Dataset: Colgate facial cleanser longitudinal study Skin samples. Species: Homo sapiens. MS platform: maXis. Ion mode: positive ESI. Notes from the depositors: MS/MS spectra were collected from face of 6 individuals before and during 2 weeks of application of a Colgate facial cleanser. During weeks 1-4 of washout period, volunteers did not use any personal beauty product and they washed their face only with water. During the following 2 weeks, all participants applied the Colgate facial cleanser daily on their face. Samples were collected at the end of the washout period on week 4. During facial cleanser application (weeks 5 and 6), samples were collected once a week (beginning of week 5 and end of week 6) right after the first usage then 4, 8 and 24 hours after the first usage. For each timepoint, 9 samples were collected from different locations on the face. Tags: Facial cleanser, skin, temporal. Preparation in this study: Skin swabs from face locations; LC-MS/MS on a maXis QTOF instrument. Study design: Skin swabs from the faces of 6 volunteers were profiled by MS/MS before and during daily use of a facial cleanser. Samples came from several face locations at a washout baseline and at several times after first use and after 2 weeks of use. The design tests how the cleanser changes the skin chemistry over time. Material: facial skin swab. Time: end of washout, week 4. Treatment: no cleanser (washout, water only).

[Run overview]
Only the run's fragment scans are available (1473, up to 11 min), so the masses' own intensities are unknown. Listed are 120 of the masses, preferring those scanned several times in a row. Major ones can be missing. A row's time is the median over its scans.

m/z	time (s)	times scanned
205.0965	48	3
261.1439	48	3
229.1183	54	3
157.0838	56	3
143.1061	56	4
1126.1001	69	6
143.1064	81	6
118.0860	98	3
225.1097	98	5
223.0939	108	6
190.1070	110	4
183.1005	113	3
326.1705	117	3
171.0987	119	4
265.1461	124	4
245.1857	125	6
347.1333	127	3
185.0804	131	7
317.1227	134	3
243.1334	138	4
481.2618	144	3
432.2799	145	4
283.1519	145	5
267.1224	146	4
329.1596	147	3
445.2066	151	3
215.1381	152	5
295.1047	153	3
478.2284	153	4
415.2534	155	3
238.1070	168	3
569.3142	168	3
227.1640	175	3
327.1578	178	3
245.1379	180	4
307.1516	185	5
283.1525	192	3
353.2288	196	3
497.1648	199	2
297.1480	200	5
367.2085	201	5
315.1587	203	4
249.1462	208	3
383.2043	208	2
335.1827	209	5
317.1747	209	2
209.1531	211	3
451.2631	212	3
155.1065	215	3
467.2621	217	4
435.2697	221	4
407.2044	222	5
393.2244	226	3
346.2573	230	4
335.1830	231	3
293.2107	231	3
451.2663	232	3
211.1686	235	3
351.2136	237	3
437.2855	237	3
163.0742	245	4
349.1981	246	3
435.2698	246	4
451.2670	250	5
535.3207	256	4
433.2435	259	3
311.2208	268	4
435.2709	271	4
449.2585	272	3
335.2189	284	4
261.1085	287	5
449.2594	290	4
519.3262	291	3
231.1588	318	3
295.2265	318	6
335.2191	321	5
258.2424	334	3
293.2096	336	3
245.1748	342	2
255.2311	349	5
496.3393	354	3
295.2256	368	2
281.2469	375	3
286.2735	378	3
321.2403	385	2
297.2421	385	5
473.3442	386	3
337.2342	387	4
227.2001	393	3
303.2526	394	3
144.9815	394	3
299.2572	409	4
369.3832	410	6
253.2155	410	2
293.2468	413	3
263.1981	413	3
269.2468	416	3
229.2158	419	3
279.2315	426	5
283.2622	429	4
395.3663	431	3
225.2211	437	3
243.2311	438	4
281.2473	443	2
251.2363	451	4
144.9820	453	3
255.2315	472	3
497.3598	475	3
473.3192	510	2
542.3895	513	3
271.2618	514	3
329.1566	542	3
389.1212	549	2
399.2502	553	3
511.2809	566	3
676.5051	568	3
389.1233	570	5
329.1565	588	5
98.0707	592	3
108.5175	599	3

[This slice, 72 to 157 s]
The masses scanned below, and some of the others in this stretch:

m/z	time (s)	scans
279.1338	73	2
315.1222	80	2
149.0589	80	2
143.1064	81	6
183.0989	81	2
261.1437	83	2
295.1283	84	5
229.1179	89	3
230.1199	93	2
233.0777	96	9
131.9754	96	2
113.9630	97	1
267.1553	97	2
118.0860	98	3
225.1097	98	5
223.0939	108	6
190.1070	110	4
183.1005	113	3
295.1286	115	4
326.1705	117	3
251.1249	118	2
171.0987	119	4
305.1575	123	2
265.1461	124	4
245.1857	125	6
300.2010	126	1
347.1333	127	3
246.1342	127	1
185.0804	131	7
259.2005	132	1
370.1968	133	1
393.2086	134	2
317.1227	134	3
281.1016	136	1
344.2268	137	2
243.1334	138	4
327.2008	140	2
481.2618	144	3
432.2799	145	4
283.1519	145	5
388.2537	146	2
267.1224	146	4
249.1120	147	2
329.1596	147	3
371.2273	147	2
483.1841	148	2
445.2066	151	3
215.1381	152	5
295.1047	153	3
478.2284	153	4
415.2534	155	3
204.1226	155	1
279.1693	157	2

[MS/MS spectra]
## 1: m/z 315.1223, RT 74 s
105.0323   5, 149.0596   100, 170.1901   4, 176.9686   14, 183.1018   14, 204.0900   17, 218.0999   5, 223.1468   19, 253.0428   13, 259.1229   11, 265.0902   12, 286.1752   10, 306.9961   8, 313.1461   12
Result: Ion C18H19O5+, likely [M+H]+ of C18H18O5; structure open. (p = 0.81).
Annotated peaks: m/z 105.0323 C7H5O+; m/z 149.0596 C9H9O2+; m/z 183.1018 C10H15O3+
Chance of each structure for C18H18O5 [M+H]+: 41% Diethylene glycol dibenzoate, O=C(OCCOCCOC(=O)c1ccccc1)c1ccccc1; 59% other

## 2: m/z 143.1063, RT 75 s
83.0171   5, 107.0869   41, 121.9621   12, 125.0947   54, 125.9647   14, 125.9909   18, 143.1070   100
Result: [M+H]+ of C8H14O2; best candidate, uncertain: gamma-Octanolactone, CCCCC1CCC(=O)O1.

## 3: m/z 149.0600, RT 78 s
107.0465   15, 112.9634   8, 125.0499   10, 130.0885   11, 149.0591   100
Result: Ion formula probably C9H9O2+.

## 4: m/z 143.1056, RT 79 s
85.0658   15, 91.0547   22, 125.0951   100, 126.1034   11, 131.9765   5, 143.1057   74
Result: Ion formula C8H15O2+; adduct and structure open. (p = 1.00).
Annotated peaks: m/z 85.0658 C5H9O+ loss of C3H6O; m/z 91.0547 C7H7+; m/z 125.0951 C8H13O+ loss of H2O; m/z 143.1057 C8H15O2+ (precursor)

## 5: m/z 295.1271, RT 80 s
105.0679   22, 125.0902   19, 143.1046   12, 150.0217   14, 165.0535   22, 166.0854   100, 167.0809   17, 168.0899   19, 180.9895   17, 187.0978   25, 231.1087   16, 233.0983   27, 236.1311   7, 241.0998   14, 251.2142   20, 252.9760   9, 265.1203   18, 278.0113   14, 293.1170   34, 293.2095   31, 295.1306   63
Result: Ion formula probably C14H19N2O5+. A better scan would help confirm this.

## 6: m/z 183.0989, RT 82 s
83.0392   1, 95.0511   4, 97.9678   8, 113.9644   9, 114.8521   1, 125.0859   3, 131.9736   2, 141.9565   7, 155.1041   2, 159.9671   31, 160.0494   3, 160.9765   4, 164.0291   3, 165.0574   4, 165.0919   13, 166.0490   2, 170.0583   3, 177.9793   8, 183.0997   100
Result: Ion formula probably C6H11N6O+. A better scan would help confirm this.

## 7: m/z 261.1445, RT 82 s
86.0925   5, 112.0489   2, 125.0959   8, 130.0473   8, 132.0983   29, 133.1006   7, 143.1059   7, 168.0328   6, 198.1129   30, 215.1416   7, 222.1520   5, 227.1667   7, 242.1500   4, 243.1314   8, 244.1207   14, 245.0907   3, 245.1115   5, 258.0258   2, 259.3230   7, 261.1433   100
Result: Tentatively gamma-Glutamylleucine, CC(C)CC(NC(=O)CCC(N)C(=O)O)C(=O)O or a related isomer (C11H20N2O5, [M+H]+).

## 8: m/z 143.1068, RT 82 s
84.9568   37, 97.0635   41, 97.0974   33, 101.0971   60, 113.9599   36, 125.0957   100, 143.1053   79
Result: Ion C8H15O2+, likely [M+H]+ of C8H14O2; structure open. (p = 0.95).
Annotated peaks: m/z 97.0635 C6H9O+ loss of C2H6O; m/z 101.0971 C6H13O+ loss of C2H2O; m/z 125.0957 C8H13O+ loss of H2O; m/z 143.1053 C8H15O2+ (precursor)
Chance of each structure for C8H14O2 [M+H]+: 43% ethyl 3-hexenoate, CCC=CCC(=O)OCC; 11% ethyl 2-hexenoate, CCCC=CC(=O)OCC; 8% CCCC1CCCC(=O)O1; 38% other

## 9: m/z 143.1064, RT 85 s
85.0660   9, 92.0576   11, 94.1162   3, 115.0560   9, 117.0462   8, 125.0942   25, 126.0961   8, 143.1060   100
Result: Ion formula probably C8H15O2+. A better scan would help confirm this.

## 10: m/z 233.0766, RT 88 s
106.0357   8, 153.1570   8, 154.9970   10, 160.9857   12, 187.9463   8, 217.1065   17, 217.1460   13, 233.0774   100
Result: Ion formula probably C11H14NaO4+. A better scan would help confirm this.

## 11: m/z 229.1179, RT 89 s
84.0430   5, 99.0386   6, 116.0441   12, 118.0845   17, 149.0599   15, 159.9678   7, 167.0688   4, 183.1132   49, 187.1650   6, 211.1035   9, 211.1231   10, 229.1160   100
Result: Tentatively Pyroglutamylvaline, CC(C)C(NC(=O)C1CCC(=O)N1)C(=O)O or a related isomer (C10H16N2O4, [M+H]+).

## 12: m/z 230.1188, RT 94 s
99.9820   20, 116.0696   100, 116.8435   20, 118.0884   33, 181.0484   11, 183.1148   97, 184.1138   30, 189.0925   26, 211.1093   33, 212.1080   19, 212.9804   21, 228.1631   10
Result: Ion formula probably C11H20NO2S+. A better scan would help confirm this.

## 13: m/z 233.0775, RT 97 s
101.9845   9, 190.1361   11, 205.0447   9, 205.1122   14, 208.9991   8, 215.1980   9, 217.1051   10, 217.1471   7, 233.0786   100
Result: Ion formula probably C11H14NaO4+. A better scan would help confirm this.

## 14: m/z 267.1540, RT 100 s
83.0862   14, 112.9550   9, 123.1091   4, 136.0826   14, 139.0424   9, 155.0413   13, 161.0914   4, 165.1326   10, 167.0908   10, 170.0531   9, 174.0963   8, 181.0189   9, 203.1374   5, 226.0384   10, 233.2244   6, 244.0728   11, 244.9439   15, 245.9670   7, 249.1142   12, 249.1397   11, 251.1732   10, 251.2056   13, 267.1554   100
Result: Ion formula probably C13H24NaO4+. A better scan would help confirm this.

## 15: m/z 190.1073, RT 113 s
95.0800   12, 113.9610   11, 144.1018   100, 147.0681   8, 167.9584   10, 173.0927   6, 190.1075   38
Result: Ion formula C8H16NO4+; adduct and structure open. (p = 0.95). Class: Carboxylic acids and derivatives.
Annotated peaks: m/z 144.1018 C7H14NO2+ loss of CH2O2; m/z 190.1075 C8H16NO4+ (precursor)

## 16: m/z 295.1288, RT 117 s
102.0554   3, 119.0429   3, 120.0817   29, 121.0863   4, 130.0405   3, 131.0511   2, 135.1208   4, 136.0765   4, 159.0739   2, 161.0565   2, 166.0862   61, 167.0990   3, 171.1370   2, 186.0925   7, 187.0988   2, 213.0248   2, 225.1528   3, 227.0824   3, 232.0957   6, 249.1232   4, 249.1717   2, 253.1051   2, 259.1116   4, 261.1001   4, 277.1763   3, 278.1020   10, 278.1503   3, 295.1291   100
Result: Level 3: C14H18N2O5 | [M+H]+ | Glutamylphenylalanine or isomer | NC(CCC(=O)NC(Cc1ccccc1)C(=O)O)C(=O)O. Compound class: Carboxylic acids and derivatives.
Annotated peaks: m/z 120.0817 C8H10N+; m/z 166.0862 C9H12NO2+; m/z 186.0925 C12H12NO+; m/z 232.0957 C13H14NO3+ loss of CH5NO2; m/z 278.1020 C14H16NO5+ loss of NH3; m/z 295.1291 C14H19N2O5+ (precursor)

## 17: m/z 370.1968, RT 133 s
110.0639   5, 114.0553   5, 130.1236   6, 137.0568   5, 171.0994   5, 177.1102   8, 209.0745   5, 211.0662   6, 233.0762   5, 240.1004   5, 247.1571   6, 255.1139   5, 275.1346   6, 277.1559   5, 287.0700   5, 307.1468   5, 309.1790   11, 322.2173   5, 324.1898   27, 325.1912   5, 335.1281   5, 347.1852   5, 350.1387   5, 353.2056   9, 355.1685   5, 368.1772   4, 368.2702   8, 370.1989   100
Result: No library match. No formula scored well. Precursor loses CH2O2 to 324.1898. Small ions: 130.1236 C7H16NO+, 114.0553 C5H8NO2+.

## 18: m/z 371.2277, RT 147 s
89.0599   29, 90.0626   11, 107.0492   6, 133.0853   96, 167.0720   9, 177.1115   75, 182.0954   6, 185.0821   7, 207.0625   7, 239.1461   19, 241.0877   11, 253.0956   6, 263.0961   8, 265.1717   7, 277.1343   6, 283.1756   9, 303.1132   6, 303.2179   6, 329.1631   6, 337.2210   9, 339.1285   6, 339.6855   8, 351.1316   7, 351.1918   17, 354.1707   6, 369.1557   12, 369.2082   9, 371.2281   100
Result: Ion formula C16H35O9+; adduct and structure open. (p = 0.98).
Annotated peaks: m/z 89.0599 C4H9O2+; m/z 107.0492 C7H7O+; m/z 133.0853 C6H13O3+; m/z 177.1115 C8H17O4+; m/z 283.1756 C12H27O7+ loss of C4H8O2; m/z 371.2281 C16H35O9+ (precursor)

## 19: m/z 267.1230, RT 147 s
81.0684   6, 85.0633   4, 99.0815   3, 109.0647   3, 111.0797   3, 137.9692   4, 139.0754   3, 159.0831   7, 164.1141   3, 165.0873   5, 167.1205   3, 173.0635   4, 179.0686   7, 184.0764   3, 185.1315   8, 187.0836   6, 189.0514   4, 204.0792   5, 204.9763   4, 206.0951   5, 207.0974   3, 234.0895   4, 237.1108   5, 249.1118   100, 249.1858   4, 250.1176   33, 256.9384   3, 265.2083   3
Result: Ion formula probably C14H19O5+. (p = 0.58).
Annotated peaks: m/z 81.0684 C6H9+; m/z 85.0633 C5H9O+; m/z 179.0686 C10H11O3+ loss of C4H8O2; m/z 237.1108 C13H17O4+ loss of CH2O; m/z 249.1118 C14H17O4+ loss of H2O

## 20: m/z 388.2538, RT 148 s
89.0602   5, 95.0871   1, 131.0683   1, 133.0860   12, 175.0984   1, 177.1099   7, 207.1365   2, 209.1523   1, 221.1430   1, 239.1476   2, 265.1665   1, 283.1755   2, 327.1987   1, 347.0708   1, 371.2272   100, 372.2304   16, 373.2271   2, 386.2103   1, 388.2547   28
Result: Likely Octaethylene glycol, OCCOCCOCCOCCOCCOCCOCCOCCO (C16H34O9, [M+NH4]+). (p = 0.89). Class: Organooxygen compounds.
Annotated peaks: m/z 89.0602 C4H9O2+ (piece *CCOCCO); m/z 133.0860 C6H13O3+ (piece *CCOCCOCCO); m/z 371.2272 C16H35O9+ loss of NH3; m/z 388.2547 C16H38NO9+ (precursor)
Chance of each structure for C16H34O9 [M+NH4]+: 89% Octaethylene glycol, OCCOCCOCCOCCOCCOCCOCCOCCO; 11% other

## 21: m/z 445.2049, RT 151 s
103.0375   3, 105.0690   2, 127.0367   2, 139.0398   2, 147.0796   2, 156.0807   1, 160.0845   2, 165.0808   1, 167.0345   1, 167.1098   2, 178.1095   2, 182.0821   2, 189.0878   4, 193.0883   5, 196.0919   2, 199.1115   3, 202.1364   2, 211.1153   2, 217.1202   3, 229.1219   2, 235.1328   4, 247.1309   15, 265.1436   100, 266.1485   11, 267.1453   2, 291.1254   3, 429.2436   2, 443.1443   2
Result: [M+H]+ of C21H32O10; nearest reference CC(C=CC1(O)C2(C)COC1(C)CC(OC1OC(CO)C(O)C(O)C1O)C2)=CC(=O)O, or a close isomer. Class: Lipids and lipid-like molecules / Prenol lipids.
Annotated peaks: m/z 199.1115 C14H15O+; m/z 217.1202 C14H17O2+; m/z 229.1219 C15H17O2+; m/z 235.1328 C14H19O3+; m/z 247.1309 C15H19O3+; m/z 265.1436 C15H21O4+

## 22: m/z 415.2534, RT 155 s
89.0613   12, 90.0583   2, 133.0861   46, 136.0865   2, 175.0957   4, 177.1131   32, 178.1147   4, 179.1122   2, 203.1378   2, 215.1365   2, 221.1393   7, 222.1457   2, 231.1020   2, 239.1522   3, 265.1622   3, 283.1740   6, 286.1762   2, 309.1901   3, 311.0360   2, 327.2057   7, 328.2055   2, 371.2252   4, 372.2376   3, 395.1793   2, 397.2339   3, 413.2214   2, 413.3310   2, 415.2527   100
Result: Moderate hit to Nonaethylene glycol, OCCOCCOCCOCCOCCOCCOCCOCCOCCO; C18H38O10 as [M+H]+. The formula is firmer than the structure. Class: Organooxygen compounds.
Annotated peaks: m/z 133.0861 C6H13O3+; m/z 175.0957 C8H15O4+; m/z 177.1131 C8H17O4+; m/z 221.1393 C10H21O5+; m/z 265.1622 C12H25O6+; m/z 283.1740 C12H27O7+; m/z 309.1901 C14H29O7+; m/z 371.2252 C16H35O9+ loss of C2H4O; m/z 415.2527 C18H39O10+ (precursor)

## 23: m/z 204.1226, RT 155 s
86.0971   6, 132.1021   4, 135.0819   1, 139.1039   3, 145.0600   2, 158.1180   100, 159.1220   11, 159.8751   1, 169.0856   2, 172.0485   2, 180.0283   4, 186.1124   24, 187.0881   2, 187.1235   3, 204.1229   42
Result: Ion formula C9H18NO4+; adduct and structure open. (p = 0.92). Class: Carboxylic acids and derivatives.
Annotated peaks: m/z 86.0971 C5H12N+; m/z 158.1180 C8H16NO2+ loss of CH2O2; m/z 186.1124 C9H16NO3+ loss of H2O; m/z 204.1229 C9H18NO4+ (precursor)

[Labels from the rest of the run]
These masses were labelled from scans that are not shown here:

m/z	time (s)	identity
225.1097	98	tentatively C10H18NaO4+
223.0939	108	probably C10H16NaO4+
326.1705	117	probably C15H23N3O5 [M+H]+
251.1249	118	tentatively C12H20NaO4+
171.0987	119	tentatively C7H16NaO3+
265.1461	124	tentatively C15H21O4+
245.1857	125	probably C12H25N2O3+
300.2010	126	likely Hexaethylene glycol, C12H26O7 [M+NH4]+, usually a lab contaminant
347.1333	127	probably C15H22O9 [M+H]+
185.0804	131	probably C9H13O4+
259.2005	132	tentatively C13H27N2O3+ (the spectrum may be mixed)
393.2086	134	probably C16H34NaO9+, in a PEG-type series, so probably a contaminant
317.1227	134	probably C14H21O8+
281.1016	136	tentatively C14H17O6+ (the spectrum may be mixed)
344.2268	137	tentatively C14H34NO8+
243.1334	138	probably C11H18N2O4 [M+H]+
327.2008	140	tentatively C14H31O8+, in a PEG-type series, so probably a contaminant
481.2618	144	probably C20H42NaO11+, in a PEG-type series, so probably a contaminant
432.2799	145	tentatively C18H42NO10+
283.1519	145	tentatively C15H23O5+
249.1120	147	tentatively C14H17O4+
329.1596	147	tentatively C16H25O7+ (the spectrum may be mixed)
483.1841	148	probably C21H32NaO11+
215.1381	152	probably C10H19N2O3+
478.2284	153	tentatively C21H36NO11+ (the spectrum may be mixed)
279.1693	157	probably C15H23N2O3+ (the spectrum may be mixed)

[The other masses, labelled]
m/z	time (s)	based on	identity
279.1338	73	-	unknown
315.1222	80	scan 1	probably C18H18O5 [M+H]+
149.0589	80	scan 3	tentatively C9H9O2+
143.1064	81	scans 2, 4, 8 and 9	tentatively gamma-Octanolactone, C8H14O2 [M+H]+
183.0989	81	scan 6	tentatively C6H11N6O+
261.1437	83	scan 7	tentatively gamma-Glutamylleucine or an isomer, C11H20N2O5 [M+H]+
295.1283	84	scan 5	tentatively C14H19N2O5+
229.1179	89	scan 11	tentatively Pyroglutamylvaline or an isomer, C10H16N2O4 [M+H]+
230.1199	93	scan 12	tentatively C11H20NO2S+
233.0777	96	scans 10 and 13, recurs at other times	tentatively C11H14NaO4+ (perhaps background, or a peak's tail)
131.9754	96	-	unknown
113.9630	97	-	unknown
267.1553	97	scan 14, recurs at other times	tentatively C13H24NaO4+ (perhaps background, or a peak's tail)
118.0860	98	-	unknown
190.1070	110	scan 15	C8H16NO4+
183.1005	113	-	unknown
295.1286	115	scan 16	tentatively Glutamylphenylalanine or an isomer, C14H18N2O5 [M+H]+
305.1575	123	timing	probably [M+Na]+ of the molecule that gives 300.2010 (likely Hexaethylene glycol), usually a lab contaminant
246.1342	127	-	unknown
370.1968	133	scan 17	unknown
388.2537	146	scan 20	likely Octaethylene glycol, C16H34O9 [M+NH4]+, usually a lab contaminant
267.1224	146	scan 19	tentatively C14H19O5+
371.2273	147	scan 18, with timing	probably [M+H]+ of the molecule that gives 388.2537 (likely Octaethylene glycol), usually a lab contaminant
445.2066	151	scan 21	tentatively CC(C=CC1(O)C2(C)COC1(C)CC(OC1OC(CO)C(O)C(O)C1O)C2)=CC(=O)O or an isomer, C21H32O10 [M+H]+
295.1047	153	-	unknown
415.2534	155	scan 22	tentatively Nonaethylene glycol or an isomer, C18H38O10 [M+H]+, usually a lab contaminant
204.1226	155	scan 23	C9H18NO4+

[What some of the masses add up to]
- At 126 s, 2 masses probably come from one molecule, likely Hexaethylene glycol (C12H26O7), usually a lab contaminant: 300.2010 [M+NH4]+ and 305.1575 [M+Na]+.
- At 146 s, 2 masses probably come from one molecule, likely Octaethylene glycol (C16H34O9), usually a lab contaminant: 388.2537 [M+NH4]+ and 371.2273 [M+H]+.